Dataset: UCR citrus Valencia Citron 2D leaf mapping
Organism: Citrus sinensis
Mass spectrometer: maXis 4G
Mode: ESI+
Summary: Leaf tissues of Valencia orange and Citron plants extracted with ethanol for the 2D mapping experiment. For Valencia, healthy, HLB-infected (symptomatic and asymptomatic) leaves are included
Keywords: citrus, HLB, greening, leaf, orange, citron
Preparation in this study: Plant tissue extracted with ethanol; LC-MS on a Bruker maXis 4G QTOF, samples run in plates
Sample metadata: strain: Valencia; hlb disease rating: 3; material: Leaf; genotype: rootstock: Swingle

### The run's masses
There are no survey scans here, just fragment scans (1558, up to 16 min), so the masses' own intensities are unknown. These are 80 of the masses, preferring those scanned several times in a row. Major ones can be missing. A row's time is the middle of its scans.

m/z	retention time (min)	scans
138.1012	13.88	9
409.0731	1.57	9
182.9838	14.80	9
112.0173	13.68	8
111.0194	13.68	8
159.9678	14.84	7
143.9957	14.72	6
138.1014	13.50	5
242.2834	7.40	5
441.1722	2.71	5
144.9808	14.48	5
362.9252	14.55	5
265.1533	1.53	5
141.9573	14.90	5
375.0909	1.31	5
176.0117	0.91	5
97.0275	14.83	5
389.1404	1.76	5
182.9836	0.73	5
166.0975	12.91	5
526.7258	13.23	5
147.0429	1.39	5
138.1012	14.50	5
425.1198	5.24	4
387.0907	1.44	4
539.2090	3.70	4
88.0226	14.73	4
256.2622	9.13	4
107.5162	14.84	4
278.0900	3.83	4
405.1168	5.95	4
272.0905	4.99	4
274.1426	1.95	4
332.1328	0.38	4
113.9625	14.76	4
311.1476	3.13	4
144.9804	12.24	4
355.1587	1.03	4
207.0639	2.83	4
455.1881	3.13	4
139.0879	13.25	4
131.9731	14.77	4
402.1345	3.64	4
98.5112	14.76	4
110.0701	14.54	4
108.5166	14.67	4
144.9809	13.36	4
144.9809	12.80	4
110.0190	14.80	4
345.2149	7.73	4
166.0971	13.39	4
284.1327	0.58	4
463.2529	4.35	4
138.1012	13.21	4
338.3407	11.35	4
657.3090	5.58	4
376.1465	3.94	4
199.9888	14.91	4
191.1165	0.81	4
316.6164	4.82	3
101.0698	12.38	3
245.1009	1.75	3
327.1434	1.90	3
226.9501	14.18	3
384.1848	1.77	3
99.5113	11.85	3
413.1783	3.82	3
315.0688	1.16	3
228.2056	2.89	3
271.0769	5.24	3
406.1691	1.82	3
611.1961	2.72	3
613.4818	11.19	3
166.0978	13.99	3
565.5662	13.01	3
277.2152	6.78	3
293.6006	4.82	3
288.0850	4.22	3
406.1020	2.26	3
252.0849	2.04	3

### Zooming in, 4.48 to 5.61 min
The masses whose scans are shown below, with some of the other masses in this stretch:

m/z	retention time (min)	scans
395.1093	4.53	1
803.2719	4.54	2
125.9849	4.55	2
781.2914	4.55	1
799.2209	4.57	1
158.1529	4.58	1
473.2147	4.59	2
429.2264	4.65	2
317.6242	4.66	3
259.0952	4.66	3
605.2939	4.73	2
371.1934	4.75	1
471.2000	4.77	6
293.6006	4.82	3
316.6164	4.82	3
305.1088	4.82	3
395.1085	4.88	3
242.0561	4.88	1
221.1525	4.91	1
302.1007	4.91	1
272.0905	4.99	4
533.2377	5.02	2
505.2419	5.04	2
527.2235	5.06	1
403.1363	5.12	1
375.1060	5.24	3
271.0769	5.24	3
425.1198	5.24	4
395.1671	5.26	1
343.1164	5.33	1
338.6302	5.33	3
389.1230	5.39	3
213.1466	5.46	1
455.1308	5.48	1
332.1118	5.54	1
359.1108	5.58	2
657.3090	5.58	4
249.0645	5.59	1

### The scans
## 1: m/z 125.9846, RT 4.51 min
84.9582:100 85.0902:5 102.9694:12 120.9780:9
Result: Reads as inorganic or metal-containing ion. A better scan would help confirm this. Confidence 0.60.

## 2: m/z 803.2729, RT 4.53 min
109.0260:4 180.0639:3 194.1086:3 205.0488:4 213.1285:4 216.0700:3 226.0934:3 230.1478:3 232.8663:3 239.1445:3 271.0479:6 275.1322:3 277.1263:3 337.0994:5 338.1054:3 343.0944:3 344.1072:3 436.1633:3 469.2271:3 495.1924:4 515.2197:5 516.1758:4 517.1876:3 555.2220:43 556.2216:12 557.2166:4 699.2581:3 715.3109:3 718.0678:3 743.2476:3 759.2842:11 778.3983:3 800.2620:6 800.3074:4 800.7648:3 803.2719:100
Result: Ion formula probably C37H48NaO18+. Confidence 0.81.

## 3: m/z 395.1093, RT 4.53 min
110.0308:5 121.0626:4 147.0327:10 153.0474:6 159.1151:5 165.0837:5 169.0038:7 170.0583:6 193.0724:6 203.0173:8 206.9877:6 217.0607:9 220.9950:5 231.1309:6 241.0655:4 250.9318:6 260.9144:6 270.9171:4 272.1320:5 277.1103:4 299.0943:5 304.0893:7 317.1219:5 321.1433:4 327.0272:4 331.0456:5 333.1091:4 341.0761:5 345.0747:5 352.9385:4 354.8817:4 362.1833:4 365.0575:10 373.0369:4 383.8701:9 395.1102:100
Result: Ion formula probably C20H20NaO7+. A better scan would help confirm this.

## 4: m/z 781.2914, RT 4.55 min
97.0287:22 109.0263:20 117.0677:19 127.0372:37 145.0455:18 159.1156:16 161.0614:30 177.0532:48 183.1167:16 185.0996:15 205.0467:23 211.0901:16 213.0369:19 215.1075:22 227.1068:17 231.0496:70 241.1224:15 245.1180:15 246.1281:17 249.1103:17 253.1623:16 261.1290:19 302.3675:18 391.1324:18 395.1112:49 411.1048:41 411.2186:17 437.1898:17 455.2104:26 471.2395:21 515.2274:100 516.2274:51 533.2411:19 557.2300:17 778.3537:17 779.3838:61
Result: Ion formula probably C37H49O18+. Another ion of the same compound would help confirm this. Confidence 0.79.

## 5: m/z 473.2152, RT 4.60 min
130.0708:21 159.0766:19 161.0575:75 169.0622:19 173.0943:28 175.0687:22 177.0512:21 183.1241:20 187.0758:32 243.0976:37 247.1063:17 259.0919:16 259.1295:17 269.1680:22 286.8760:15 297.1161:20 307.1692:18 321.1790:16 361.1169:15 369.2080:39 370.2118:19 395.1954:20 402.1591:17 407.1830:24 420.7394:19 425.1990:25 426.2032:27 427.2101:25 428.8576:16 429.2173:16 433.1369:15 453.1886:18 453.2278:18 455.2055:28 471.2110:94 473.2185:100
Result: Ion formula probably C26H33O8+. A better scan would help confirm this. Some main peaks are unassigned, so the spectrum may be mixed.

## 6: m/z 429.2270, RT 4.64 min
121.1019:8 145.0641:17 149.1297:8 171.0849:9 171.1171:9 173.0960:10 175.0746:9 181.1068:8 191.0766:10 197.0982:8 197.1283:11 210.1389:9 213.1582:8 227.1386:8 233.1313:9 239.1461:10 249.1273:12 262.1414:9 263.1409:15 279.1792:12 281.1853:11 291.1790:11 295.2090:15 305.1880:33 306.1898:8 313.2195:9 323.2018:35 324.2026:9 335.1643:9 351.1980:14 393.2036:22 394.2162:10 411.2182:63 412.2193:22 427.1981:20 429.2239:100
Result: Ion formula probably C25H33O6+. Confidence 0.75.

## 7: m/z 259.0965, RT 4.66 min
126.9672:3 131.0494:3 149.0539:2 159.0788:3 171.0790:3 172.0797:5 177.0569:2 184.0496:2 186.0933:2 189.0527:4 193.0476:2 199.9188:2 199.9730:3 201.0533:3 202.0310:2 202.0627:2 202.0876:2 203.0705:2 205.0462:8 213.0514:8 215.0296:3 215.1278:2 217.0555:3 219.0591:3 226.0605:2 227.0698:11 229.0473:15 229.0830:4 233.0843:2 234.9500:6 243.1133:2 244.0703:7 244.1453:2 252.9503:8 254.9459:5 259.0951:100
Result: Composition C15H15O4+; not identified further.

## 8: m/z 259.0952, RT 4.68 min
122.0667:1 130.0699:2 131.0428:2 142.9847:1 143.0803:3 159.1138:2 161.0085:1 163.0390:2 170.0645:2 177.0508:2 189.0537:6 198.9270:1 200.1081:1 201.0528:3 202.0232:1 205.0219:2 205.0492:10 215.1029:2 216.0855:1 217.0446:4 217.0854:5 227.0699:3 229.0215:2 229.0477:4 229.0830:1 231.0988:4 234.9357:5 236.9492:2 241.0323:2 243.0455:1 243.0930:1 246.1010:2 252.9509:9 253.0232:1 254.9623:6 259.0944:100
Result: Composition C15H15O4+; not identified further. A better scan would help confirm this.

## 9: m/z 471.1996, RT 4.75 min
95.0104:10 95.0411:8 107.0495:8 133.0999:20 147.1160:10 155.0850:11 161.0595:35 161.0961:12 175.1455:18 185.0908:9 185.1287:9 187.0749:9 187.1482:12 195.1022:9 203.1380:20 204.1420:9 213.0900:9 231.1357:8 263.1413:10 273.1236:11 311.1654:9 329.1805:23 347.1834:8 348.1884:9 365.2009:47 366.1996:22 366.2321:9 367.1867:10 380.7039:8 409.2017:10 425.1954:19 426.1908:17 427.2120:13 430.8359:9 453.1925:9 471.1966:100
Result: Ion formula probably C26H31O8+.

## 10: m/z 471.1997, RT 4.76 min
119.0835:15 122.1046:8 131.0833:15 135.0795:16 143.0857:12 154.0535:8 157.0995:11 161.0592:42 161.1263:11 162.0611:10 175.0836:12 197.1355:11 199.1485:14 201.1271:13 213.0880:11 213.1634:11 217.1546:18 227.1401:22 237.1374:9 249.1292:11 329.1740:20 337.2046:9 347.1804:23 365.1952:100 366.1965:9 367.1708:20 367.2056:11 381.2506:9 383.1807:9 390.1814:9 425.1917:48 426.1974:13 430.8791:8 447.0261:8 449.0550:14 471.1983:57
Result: Ion formula probably C24H32NaO8+. Confidence 0.68.
Chance of each structure for C24H32O8 [M+Na]+:
  C=C(C(CC=C(C)C)OC(=O)C(C)=CC)C1C(OC(C)=O)C(=O)C2(C)OC2C1OC(C)=O (12%)
  not listed (88%)

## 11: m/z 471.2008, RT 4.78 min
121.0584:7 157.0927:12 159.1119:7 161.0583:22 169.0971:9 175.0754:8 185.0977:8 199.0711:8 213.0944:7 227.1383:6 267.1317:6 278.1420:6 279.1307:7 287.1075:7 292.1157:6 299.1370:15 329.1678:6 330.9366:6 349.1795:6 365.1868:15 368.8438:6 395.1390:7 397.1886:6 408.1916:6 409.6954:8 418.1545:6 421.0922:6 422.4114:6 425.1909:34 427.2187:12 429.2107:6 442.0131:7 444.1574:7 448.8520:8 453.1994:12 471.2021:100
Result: Composition C26H31O8+; not identified further. A better scan would help confirm this.

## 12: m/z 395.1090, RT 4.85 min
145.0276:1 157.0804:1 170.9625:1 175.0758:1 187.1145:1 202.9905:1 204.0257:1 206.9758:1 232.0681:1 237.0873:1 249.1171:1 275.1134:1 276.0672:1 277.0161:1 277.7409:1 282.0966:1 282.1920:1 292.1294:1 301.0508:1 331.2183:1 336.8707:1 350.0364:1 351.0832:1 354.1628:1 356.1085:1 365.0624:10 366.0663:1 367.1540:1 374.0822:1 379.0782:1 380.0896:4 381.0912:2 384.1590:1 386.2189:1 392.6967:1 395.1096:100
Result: C20H20NaO7+; most likely C20H20O7 as [M+Na]+. No structure assigned. Confidence 0.78. Likely class: Flavonoids.

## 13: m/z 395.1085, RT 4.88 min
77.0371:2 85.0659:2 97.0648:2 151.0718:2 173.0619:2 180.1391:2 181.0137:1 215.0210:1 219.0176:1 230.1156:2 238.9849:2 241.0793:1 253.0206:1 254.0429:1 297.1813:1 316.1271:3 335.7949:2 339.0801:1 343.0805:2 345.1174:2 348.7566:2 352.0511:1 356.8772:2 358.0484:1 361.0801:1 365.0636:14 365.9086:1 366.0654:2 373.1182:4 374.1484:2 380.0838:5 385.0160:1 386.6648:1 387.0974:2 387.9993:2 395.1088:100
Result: Ion formula probably C20H20NaO7+.

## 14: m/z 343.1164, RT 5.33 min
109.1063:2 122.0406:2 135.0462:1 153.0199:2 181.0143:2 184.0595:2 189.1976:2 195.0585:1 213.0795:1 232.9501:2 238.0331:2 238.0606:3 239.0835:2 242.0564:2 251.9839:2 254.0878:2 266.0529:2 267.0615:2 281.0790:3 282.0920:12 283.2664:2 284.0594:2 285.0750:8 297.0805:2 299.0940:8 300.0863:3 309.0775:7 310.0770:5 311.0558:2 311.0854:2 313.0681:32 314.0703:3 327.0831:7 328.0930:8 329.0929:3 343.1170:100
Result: C19H19O6+; most likely C19H18O6 as [M+H]+. No structure assigned. A better scan would help confirm this. Confidence 0.85.

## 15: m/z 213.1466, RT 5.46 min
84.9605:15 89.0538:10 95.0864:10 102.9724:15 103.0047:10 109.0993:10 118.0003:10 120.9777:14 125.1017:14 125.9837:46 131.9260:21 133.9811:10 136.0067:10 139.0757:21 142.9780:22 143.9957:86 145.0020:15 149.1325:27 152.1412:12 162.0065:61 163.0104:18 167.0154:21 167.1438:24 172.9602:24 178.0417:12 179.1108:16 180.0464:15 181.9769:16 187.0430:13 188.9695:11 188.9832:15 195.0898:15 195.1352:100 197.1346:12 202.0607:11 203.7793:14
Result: Losses from the precursor: H2O to 195.1352. Low-mass fragments fit 149.1325 C11H17+.

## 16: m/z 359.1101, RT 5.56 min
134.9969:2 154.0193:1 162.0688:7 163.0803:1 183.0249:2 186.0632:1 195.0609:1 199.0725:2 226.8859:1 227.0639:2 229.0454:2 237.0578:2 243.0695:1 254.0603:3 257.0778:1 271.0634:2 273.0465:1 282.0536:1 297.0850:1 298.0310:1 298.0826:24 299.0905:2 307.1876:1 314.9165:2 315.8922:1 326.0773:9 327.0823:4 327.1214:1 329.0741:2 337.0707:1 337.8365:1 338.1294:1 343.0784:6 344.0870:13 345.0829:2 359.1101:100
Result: Ion formula probably C19H19O7+. Confidence 0.57. Likely class: Flavonoids.

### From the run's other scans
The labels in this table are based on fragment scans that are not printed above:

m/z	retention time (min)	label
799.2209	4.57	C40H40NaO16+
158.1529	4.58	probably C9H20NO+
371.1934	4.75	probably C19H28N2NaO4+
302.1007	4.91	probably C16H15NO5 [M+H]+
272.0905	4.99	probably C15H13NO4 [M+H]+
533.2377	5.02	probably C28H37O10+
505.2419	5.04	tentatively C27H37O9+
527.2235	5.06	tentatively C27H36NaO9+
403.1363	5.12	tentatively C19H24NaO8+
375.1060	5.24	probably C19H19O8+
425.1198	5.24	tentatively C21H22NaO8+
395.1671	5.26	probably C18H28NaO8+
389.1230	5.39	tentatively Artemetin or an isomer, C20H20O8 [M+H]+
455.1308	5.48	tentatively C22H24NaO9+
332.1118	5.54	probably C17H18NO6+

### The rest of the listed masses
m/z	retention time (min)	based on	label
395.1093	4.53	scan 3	tentatively C20H20NaO7+
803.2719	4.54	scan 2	tentatively C37H48NaO18+
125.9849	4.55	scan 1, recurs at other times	probably an inorganic or metal-containing ion (perhaps background, or a peak's tail)
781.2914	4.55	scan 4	tentatively C37H49O18+
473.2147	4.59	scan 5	tentatively C26H33O8+ (the spectrum may be mixed)
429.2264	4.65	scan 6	tentatively C25H33O6+
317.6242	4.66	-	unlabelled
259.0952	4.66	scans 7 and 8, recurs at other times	probably C15H15O4+ (perhaps background, or a peak's tail)
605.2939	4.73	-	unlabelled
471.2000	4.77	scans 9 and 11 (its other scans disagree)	tentatively C26H31O8+
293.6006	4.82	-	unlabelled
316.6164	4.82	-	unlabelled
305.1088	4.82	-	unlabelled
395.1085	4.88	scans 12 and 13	probably C20H20O7 [M+Na]+
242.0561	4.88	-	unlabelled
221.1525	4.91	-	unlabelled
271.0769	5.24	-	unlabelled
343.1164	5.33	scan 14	probably C19H18O6 [M+H]+
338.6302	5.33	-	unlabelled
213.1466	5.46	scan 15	unlabelled
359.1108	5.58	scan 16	tentatively C19H19O7+
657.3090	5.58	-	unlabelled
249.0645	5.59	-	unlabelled